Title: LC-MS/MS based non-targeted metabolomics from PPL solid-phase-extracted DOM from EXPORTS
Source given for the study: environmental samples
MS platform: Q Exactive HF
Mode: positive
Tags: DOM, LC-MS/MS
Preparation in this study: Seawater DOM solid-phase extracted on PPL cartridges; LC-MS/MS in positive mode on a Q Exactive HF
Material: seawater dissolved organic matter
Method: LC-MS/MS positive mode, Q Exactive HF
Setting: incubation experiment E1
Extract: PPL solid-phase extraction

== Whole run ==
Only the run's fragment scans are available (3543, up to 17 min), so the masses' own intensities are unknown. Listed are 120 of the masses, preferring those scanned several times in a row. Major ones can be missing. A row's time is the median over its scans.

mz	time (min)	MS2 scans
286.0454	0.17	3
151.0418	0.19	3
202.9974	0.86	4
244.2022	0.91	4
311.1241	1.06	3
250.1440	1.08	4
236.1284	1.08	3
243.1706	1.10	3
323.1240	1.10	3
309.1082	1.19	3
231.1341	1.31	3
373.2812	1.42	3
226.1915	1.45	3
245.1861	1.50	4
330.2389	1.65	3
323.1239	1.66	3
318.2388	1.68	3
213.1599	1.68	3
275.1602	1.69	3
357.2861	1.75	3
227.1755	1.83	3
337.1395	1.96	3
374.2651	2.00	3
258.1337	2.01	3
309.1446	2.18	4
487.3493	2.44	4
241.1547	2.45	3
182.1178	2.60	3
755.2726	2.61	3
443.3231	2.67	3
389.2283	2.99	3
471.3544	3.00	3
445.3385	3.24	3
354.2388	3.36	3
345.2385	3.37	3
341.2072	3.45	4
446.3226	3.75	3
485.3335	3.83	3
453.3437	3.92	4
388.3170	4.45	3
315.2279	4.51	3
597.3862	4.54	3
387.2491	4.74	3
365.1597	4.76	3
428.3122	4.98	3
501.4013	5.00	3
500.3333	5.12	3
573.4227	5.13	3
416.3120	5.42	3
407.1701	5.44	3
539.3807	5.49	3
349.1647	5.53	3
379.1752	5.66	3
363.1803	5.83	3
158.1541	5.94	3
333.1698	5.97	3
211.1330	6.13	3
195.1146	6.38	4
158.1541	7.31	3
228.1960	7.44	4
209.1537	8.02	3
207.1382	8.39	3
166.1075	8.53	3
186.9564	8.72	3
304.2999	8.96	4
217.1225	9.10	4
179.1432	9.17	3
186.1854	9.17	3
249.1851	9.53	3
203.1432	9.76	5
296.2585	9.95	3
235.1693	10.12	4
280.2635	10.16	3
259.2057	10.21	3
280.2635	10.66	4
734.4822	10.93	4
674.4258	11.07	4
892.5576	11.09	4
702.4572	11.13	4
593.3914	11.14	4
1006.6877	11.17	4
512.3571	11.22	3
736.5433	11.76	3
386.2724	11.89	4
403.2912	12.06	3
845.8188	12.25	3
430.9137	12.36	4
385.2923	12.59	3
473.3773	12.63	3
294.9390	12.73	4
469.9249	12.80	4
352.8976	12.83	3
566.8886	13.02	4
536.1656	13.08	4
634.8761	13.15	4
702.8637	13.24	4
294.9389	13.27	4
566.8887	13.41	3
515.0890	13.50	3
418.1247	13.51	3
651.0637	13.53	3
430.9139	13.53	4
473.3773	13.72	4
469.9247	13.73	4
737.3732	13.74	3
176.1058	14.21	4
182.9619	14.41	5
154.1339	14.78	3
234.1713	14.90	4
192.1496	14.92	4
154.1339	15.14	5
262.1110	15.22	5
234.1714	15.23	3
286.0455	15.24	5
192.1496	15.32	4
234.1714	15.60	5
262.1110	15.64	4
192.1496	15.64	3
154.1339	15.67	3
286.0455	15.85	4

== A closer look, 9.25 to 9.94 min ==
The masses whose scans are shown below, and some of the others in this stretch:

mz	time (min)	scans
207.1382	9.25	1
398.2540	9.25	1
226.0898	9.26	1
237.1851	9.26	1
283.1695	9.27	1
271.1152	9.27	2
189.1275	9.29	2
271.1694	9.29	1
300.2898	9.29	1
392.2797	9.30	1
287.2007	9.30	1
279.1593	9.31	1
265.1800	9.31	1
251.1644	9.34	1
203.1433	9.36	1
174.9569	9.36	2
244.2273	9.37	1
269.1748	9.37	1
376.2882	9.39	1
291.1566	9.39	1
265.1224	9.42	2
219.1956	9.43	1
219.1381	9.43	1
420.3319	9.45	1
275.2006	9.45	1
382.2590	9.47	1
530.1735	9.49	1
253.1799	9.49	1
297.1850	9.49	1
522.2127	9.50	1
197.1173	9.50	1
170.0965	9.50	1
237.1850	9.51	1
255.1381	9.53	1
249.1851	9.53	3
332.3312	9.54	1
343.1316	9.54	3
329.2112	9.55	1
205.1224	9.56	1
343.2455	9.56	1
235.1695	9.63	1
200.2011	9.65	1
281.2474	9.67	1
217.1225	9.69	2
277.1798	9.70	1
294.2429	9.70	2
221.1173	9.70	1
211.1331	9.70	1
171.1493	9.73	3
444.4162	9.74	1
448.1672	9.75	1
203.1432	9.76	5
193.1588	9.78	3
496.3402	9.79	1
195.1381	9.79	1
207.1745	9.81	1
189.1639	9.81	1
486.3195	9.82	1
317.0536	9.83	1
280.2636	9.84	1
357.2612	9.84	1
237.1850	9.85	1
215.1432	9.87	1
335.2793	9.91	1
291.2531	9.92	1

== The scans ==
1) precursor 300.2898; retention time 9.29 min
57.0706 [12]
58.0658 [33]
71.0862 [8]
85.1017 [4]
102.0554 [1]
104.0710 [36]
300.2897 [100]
Composition C18H38NO2+; not identified further. (p = 1.00).
Possible structures (probability):
- laurcetium, CCCCCCCCCCCC[N+](C)(C)CC(=O)OCC as [M]+, p=0.06
- carboxymethyl-dimethyl-tetradecylazanium, CCCCCCCCCCCCCC[N+](C)(C)CC(=O)O as [M+H]+, p=0.04
- none of these, p=0.90
Peak formulas, by exact mass:
- 57.0706 C4H9+
- 58.0658 C3H8N+
- 71.0862 C5H11+
- 85.1017 C6H13+
- 104.0710 C4H10NO2+
- 300.2897 C18H38NO2+ precursor

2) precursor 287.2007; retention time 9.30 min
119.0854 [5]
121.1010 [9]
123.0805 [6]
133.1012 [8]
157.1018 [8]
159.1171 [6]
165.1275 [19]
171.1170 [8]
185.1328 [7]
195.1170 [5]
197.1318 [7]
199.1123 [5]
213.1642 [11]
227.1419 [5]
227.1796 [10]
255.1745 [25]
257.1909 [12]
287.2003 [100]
Composition C19H27O2+; not identified further. (p = 1.00).
Peak formulas, by exact mass:
- 119.0854 C9H11+
- 121.1010 C9H13+
- 123.0805 C8H11O+
- 133.1012 C10H13+
- 157.1018 C12H13+
- 159.1171 C12H15+
- 165.1275 C11H17O+
- 171.1170 C13H15+
- 185.1328 C14H17+
- 199.1123 C14H15O+
- 213.1642 C16H21+
- 227.1796 C17H23+
- 255.1745 C18H23O+
- 257.1909 C18H25O+
- 287.2003 C19H27O2+ precursor

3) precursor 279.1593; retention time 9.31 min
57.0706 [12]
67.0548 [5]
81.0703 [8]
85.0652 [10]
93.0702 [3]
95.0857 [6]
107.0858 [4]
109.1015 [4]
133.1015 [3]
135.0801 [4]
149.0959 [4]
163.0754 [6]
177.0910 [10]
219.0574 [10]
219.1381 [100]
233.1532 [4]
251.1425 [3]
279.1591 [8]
Composition C16H23O4+; not identified further. (p = 1.00).
Peak formulas, by exact mass:
- 57.0706 C4H9+
- 67.0548 C5H7+
- 81.0703 C6H9+
- 85.0652 C5H9O+
- 95.0857 C7H11+
- 109.1015 C8H13+
- 135.0801 C9H11O+
- 163.0754 C10H11O2+
- 177.0910 C11H13O2+
- 219.1381 C14H19O2+
- 279.1591 C16H23O4+ precursor

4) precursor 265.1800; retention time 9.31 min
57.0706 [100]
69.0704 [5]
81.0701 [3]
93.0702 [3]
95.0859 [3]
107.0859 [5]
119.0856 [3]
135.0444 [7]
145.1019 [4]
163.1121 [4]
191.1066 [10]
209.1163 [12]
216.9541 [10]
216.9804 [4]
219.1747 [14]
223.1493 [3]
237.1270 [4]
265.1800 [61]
Ion C16H25O3+, likely [M+H]+ of C16H24O3; structure open. (p = 0.94).
Possible structures for C16H24O3 [M+H]+ (probability):
- 2-(3,5-ditert-butyl-4-hydroxyphenyl)acetic acid, CC(C)(C)c1cc(CC(=O)O)cc(C(C)(C)C)c1O, p=0.16
- 1-(3,5-ditert-butyl-4-hydroxyphenyl)-2-hydroxyethanone, CC(C)(C)c1cc(C(=O)CO)cc(C(C)(C)C)c1O (in silico), p=0.03
- none of these, p=0.81
Peak formulas, by exact mass:
- 57.0706 C4H9+
- 69.0704 C5H9+
- 107.0859 C8H11+
- 135.0444 C8H7O2+
- 163.1121 C11H15O+
- 191.1066 C12H15O2+
- 219.1747 C15H23O+
- 265.1800 C16H25O3+ precursor

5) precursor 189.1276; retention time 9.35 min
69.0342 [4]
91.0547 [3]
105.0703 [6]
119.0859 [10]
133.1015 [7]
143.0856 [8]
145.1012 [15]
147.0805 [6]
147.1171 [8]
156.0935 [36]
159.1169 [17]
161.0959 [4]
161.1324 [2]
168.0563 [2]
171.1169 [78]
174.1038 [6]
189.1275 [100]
Composition C13H17O+; not identified further. (p = 1.00).
Peak formulas, by exact mass:
- 69.0342 C4H5O+
- 105.0703 C8H9+
- 119.0859 C9H11+
- 133.1015 C10H13+
- 143.0856 C11H11+
- 145.1012 C11H13+
- 147.0805 C10H11O+
- 147.1171 C11H15+
- 156.0935 C12H12+•
- 159.1169 C12H15+
- 161.0959 C11H13O+
- 171.1169 C13H15+
- 189.1275 C13H17O+ precursor

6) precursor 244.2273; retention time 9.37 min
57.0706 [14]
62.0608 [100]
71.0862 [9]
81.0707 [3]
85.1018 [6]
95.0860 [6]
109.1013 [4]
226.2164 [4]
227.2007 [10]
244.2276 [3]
N-lauroylethanolamine, CCCCCCCCCCCC(=O)NCCO or a close isomer (C14H29NO2, [M+H]+). (p = 0.93).
Peak formulas, by exact mass:
- 57.0706 C4H9+
- 62.0608 C2H8NO+
- 71.0862 C5H11+
- 85.1018 C6H13+
- 95.0860 C7H11+
- 226.2164 C14H28NO+
- 227.2007 C14H27O2+
- 244.2276 C14H30NO2+ precursor

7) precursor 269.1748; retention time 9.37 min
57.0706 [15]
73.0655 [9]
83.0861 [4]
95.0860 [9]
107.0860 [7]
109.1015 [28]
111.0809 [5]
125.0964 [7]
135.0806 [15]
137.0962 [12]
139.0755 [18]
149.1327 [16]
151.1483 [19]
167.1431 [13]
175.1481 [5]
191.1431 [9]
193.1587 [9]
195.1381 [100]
Ion C15H25O4+, likely [M+H]+ of C15H24O4; structure open. (p = 0.91).
Peak formulas, by exact mass:
- 57.0706 C4H9+
- 73.0655 C4H9O+
- 95.0860 C7H11+
- 107.0860 C8H11+
- 109.1015 C8H13+
- 111.0809 C7H11O+
- 125.0964 C8H13O+
- 135.0806 C9H11O+
- 137.0962 C9H13O+
- 139.0755 C8H11O2+
- 149.1327 C11H17+
- 151.1483 C11H19+
- 167.1431 C11H19O+
- 175.1481 C13H19+
- 191.1431 C13H19O+
- 193.1587 C13H21O+
- 195.1381 C12H19O2+

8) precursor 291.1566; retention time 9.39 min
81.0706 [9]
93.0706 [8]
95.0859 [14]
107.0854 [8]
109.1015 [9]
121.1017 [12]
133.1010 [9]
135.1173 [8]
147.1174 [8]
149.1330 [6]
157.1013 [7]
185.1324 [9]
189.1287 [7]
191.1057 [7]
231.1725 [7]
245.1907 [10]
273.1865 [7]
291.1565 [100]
Appears at about the same time as scan 7, and together they fit one molecule, C15H24O4, as [M+H]+ there and [M+Na]+ here. The ion is then C15H24NaO4+.
Peak formulas, by exact mass:
- 81.0706 C6H9+
- 93.0706 C7H9+
- 95.0859 C7H11+
- 107.0854 C8H11+
- 109.1015 C8H13+
- 121.1017 C9H13+
- 133.1010 C10H13+
- 135.1173 C10H15+
- 147.1174 C11H15+
- 149.1330 C11H17+
- 157.1013 C12H13+
- 185.1324 C14H17+
- 189.1287 C13H17O+
- 191.1057 C10H16NaO2+
- 291.1565 C15H24NaO4+ precursor

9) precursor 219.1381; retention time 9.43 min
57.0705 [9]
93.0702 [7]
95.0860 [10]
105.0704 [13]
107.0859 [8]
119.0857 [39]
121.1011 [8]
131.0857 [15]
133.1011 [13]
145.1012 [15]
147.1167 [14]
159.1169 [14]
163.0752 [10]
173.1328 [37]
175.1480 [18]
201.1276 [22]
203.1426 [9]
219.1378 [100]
Composition C14H19O2+; not identified further. (p = 1.00).
Peak formulas, by exact mass:
- 57.0705 C4H9+
- 93.0702 C7H9+
- 95.0860 C7H11+
- 105.0704 C8H9+
- 107.0859 C8H11+
- 119.0857 C9H11+
- 121.1011 C9H13+
- 131.0857 C10H11+
- 133.1011 C10H13+
- 145.1012 C11H13+
- 147.1167 C11H15+
- 159.1169 C12H15+
- 163.0752 C10H11O2+
- 173.1328 C13H17+
- 175.1480 C13H19+
- 201.1276 C14H17O+
- 219.1378 C14H19O2+ precursor

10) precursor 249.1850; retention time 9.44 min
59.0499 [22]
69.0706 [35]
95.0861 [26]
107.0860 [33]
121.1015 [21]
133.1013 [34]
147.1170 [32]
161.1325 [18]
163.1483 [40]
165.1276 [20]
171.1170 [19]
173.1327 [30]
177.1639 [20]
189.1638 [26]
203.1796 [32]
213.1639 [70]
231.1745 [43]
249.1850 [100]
Composition C16H25O2+; not identified further. (p = 1.00).
Peak formulas, by exact mass:
- 59.0499 C3H7O+
- 69.0706 C5H9+
- 95.0861 C7H11+
- 107.0860 C8H11+
- 121.1015 C9H13+
- 133.1013 C10H13+
- 147.1170 C11H15+
- 161.1325 C12H17+
- 163.1483 C12H19+
- 165.1276 C11H17O+
- 171.1170 C13H15+
- 173.1327 C13H17+
- 177.1639 C13H21+
- 189.1638 C14H21+
- 203.1796 C15H23+
- 213.1639 C16H21+
- 231.1745 C16H23O+
- 249.1850 C16H25O2+ precursor

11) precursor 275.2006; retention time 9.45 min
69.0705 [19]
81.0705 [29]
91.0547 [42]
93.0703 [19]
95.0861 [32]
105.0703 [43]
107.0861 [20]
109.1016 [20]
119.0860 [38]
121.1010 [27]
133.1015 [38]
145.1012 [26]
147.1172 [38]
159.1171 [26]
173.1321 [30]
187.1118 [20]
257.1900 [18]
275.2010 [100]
Composition C18H27O2+; not identified further. (p = 1.00).
Peak formulas, by exact mass:
- 69.0705 C5H9+
- 81.0705 C6H9+
- 91.0547 C7H7+
- 93.0703 C7H9+
- 95.0861 C7H11+
- 105.0703 C8H9+
- 107.0861 C8H11+
- 109.1016 C8H13+
- 119.0860 C9H11+
- 121.1010 C9H13+
- 133.1015 C10H13+
- 145.1012 C11H13+
- 147.1172 C11H15+
- 159.1171 C12H15+
- 173.1321 C13H17+
- 187.1118 C13H15O+
- 257.1900 C18H25O+
- 275.2010 C18H27O2+ precursor

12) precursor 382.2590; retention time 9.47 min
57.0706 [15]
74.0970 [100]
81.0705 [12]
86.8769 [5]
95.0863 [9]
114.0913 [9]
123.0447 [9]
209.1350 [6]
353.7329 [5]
Composition C21H36NO5+; not identified further. (p = 0.97).
Peak formulas, by exact mass:
- 57.0706 C4H9+
- 74.0970 C4H12N+
- 81.0705 C6H9+
- 95.0863 C7H11+
- 114.0913 C6H12NO+
- 123.0447 C7H7O2+

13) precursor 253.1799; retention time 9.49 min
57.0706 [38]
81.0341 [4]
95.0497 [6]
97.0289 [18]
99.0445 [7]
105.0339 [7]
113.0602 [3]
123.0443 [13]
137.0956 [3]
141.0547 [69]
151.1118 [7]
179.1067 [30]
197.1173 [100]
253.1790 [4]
Ion C15H25O3+, likely [M+H]+ of C15H24O3; structure open. (p = 0.95).
Possible structures for C15H24O3 [M+H]+ (probability):
- 5,7-ditert-butyl-8-oxabicyclo[3.2.1]octane-3,6-dione, CC(C)(C)C1C(=O)C2(C(C)(C)C)CC(=O)CC1O2, p=0.09
- CC(C)(C)CC(=O)C=CC=CC(=O)OC(C)(C)C (in silico), p=0.04
- none of these, p=0.87
Peak formulas, by exact mass:
- 57.0706 C4H9+
- 95.0497 C6H7O+
- 97.0289 C5H5O2+
- 99.0445 C5H7O2+
- 105.0339 C7H5O+
- 123.0443 C7H7O2+
- 141.0547 C7H9O3+
- 151.1118 C10H15O+
- 179.1067 C11H15O2+
- 197.1173 C11H17O3+
- 253.1790 C15H25O3+ precursor

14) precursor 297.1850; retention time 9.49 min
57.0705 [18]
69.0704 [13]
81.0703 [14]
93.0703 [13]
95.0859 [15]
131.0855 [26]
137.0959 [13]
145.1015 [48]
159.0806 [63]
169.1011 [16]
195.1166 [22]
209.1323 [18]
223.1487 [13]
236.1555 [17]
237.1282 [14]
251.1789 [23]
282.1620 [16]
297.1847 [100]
Composition C20H25O2+; not identified further. (p = 1.00).
Peak formulas, by exact mass:
- 57.0705 C4H9+
- 69.0704 C5H9+
- 81.0703 C6H9+
- 93.0703 C7H9+
- 95.0859 C7H11+
- 131.0855 C10H11+
- 137.0959 C9H13O+
- 145.1015 C11H13+
- 159.0806 C11H11O+
- 169.1011 C13H13+
- 195.1166 C15H15+
- 209.1323 C16H17+
- 223.1487 C17H19+
- 237.1282 C17H17O+
- 282.1620 C19H22O2+•
- 297.1847 C20H25O2+ precursor

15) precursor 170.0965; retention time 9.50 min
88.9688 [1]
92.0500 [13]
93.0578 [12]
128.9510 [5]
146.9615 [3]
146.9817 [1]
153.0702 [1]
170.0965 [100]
Composition C12H12N+; not identified further. (p = 1.00). Likely class: Benzene and substituted derivatives.
Peak formulas, by exact mass:
- 92.0500 C6H6N+
- 93.0578 C6H7N+•
- 153.0702 C12H9+
- 170.0965 C12H12N+ precursor

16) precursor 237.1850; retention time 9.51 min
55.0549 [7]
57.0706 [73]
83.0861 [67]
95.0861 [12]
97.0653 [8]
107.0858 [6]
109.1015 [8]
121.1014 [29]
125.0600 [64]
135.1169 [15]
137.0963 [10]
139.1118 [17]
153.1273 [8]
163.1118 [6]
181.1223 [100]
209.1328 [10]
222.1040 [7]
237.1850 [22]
Ion C15H25O2+, likely [M+H]+ of C15H24O2; structure open. (p = 0.97).
Peak formulas, by exact mass:
- 55.0549 C4H7+
- 57.0706 C4H9+
- 83.0861 C6H11+
- 95.0861 C7H11+
- 97.0653 C6H9O+
- 107.0858 C8H11+
- 109.1015 C8H13+
- 121.1014 C9H13+
- 125.0600 C7H9O2+
- 135.1169 C10H15+
- 137.0963 C9H13O+
- 139.1118 C9H15O+
- 153.1273 C10H17O+
- 163.1118 C11H15O+
- 181.1223 C11H17O2+
- 237.1850 C15H25O2+ precursor

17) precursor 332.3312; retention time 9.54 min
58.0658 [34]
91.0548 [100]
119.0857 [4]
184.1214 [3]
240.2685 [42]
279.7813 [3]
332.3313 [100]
Benzyl-dimethyl-tetradecylammonium, CCCCCCCCCCCCCC[N+](C)(C)Cc1ccccc1 or a close isomer (C23H42N, [M]+). (p = 0.96). Likely class: Benzene and substituted derivatives.
Peak formulas, by exact mass:
- 58.0658 C3H8N+
- 91.0548 C7H7+
- 240.2685 C16H34N+
- 332.3313 C23H42N+ precursor

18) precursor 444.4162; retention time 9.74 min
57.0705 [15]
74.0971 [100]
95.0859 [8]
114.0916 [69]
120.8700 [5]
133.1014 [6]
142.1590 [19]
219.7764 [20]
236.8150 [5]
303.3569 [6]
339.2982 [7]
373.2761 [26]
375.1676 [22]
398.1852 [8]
Ranked ion formulas (unconfirmed): C25H54N3O3+, score 0.13. By mass alone: 133.1014 C10H13+, 114.0916 C6H12NO+, 95.0859 C7H11+, 74.0971 C4H12N+, 57.0705 C4H9+.

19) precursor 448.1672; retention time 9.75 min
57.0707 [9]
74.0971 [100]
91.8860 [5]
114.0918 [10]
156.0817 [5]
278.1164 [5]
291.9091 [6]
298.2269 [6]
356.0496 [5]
By mass alone: 156.0817 C11H10N+, 114.0918 C6H12NO+, 74.0971 C4H12N+.

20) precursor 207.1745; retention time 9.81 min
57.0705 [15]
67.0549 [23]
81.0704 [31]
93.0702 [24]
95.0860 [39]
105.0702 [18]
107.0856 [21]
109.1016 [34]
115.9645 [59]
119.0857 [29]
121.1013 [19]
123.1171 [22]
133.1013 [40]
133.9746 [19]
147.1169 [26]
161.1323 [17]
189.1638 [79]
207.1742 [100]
Composition C14H23O+; not identified further. (p = 1.00).
Peak formulas, by exact mass:
- 57.0705 C4H9+
- 67.0549 C5H7+
- 81.0704 C6H9+
- 93.0702 C7H9+
- 95.0860 C7H11+
- 105.0702 C8H9+
- 107.0856 C8H11+
- 109.1016 C8H13+
- 119.0857 C9H11+
- 121.1013 C9H13+
- 123.1171 C9H15+
- 133.1013 C10H13+
- 147.1169 C11H15+
- 161.1323 C12H17+
- 189.1638 C14H21+
- 207.1742 C14H23O+ precursor

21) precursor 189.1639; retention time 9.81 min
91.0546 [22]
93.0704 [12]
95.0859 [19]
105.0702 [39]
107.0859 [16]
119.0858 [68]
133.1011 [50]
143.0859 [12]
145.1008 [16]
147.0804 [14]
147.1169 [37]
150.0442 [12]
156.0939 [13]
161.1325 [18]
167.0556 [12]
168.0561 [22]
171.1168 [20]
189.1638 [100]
Composition C14H21+; not identified further. (p = 1.00).
Peak formulas, by exact mass:
- 91.0546 C7H7+
- 93.0704 C7H9+
- 95.0859 C7H11+
- 105.0702 C8H9+
- 107.0859 C8H11+
- 119.0858 C9H11+
- 133.1011 C10H13+
- 145.1008 C11H13+
- 147.1169 C11H15+
- 161.1325 C12H17+
- 189.1638 C14H21+ precursor

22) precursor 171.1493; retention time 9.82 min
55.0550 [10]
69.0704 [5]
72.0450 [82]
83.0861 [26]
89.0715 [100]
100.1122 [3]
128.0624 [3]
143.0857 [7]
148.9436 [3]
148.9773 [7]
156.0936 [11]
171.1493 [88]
[M+H]+ of C9H18N2O; best candidate, uncertain: 3-Cyclohexyl-1,1-dimethylurea, CN(C)C(=O)NC1CCCCC1. (p = 0.54).
Possible structures for C9H18N2O [M+H]+ (probability):
- 3-Cyclohexyl-1,1-dimethylurea, CN(C)C(=O)NC1CCCCC1, p=0.54
- none of these, p=0.46
Peak formulas, by exact mass:
- 55.0550 C4H7+
- 69.0704 C5H9+
- 72.0450 C3H6NO+
- 83.0861 C6H11+
- 89.0715 C3H9N2O+
- 171.1493 C9H19N2O+ precursor

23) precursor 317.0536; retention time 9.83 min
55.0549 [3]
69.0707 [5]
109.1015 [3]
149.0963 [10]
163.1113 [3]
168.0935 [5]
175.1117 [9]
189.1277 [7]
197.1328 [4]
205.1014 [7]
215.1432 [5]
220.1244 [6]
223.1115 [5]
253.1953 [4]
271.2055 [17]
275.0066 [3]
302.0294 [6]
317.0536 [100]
Precursor loses C3H6 to 275.0066. By mass alone: 109.1015 C8H13+, 55.0549 C4H7+.

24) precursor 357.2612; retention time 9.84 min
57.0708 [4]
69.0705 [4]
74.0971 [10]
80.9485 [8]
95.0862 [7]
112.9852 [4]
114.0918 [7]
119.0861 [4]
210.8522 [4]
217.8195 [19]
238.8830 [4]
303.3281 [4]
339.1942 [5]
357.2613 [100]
Composition C18H38NaO5+; not identified further. Another ion of the same compound would help confirm this.

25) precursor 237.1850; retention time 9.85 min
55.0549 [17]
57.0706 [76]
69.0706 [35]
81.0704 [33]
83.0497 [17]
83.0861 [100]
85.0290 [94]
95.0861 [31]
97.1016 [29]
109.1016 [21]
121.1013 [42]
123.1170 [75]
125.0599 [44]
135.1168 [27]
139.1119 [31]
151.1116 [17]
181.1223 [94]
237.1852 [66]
Ion C15H25O2+, likely [M+H]+ of C15H24O2; structure open. (p = 0.77).
Peak formulas, by exact mass:
- 55.0549 C4H7+
- 57.0706 C4H9+
- 69.0706 C5H9+
- 81.0704 C6H9+
- 83.0497 C5H7O+
- 83.0861 C6H11+
- 85.0290 C4H5O2+
- 95.0861 C7H11+
- 97.1016 C7H13+
- 109.1016 C8H13+
- 121.1013 C9H13+
- 123.1170 C9H15+
- 125.0599 C7H9O2+
- 135.1168 C10H15+
- 139.1119 C9H15O+
- 151.1116 C10H15O+
- 181.1223 C11H17O2+
- 237.1852 C15H25O2+ precursor

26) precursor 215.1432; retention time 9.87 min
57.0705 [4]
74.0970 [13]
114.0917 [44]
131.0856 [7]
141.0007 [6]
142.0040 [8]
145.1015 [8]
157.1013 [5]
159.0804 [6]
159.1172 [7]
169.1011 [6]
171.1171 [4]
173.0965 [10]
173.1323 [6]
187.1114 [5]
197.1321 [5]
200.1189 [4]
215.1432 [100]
Composition C15H19O+; not identified further.

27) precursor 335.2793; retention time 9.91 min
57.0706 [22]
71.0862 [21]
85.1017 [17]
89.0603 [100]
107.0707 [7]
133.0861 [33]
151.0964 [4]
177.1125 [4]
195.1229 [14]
[M+H]+ of C18H38O5; a weak lead is 2-[2-[2-(2-decoxyethoxy)ethoxy]ethoxy]ethanol, CCCCCCCCCCOCCOCCOCCOCCO or something close to it. (p = 0.70).
Peak formulas, by exact mass:
- 57.0706 C4H9+
- 71.0862 C5H11+
- 85.1017 C6H13+
- 107.0707 C4H11O3+
- 151.0964 C6H15O4+
- 195.1229 C8H19O5+

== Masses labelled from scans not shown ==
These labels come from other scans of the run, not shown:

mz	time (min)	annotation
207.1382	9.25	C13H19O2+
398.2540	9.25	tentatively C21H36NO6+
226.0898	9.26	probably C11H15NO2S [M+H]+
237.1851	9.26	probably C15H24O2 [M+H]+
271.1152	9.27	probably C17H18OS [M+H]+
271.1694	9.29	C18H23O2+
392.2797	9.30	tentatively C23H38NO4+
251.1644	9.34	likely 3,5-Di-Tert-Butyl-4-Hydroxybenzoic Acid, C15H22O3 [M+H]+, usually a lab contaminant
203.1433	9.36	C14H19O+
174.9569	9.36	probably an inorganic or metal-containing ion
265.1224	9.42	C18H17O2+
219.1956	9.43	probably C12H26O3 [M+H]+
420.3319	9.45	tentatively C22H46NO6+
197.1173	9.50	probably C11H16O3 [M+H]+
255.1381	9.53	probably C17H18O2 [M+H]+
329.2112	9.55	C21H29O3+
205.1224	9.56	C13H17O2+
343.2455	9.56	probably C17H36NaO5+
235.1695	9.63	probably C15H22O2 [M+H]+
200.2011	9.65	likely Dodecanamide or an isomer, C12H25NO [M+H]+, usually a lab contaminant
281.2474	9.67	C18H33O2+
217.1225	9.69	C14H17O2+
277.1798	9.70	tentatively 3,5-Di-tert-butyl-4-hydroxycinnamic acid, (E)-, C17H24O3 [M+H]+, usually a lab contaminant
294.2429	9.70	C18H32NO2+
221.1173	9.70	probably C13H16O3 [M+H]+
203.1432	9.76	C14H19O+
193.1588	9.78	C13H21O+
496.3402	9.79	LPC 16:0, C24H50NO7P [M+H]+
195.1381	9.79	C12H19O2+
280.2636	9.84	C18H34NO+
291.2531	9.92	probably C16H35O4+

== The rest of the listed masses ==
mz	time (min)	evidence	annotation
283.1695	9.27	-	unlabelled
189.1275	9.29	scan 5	C13H17O+
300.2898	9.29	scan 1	C18H38NO2+
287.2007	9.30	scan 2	C19H27O2+
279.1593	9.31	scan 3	C16H23O4+
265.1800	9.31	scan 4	probably C16H24O3 [M+H]+
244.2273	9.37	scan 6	N-lauroylethanolamine or an isomer, C14H29NO2 [M+H]+
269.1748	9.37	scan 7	probably C15H24O4 [M+H]+
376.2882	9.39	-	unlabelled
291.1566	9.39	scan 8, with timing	probably [M+Na]+ of the molecule that gives 269.1748 (C15H24O4)
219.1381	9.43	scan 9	C14H19O2+
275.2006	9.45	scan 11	C18H27O2+
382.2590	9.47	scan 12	C21H36NO5+
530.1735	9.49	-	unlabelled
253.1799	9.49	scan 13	probably C15H24O3 [M+H]+
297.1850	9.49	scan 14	C20H25O2+
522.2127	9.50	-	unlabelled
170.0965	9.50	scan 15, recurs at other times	C12H12N+ (perhaps background, or a peak's tail)
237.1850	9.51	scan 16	probably C15H24O2 [M+H]+
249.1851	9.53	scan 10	C16H25O2+
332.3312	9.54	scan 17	Benzyl-dimethyl-tetradecylammonium or an isomer, C23H42N [M]+, usually a lab contaminant
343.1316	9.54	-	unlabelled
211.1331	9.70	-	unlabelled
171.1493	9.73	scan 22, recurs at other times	tentatively 3-Cyclohexyl-1,1-dimethylurea, C9H18N2O [M+H]+ (perhaps background, or a peak's tail)
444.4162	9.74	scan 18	unlabelled
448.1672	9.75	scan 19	unlabelled
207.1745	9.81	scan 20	C14H23O+
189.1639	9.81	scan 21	C14H21+
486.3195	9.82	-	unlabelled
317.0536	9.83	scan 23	unlabelled
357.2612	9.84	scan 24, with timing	probably [M+Na]+ of the molecule that gives 335.2793 (C18H38O5), usually a lab contaminant
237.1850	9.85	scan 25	probably C15H24O2 [M+H]+
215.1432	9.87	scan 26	probably C15H19O+
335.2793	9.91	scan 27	tentatively 2-[2-[2-(2-decoxyethoxy)ethoxy]ethoxy]ethanol or an isomer, C18H38O5 [M+H]+, usually a lab contaminant

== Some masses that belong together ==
- At 9.37 min, 2 masses probably come from one molecule, C15H24O4: 269.1748 [M+H]+ and 291.1566 [M+Na]+.
- At 9.91 min, 2 masses probably come from one molecule, tentatively 2-[2-[2-(2-decoxyethoxy)ethoxy]ethoxy]ethanol or an isomer (C18H38O5), usually a lab contaminant: 335.2793 [M+H]+ and 357.2612 [M+Na]+.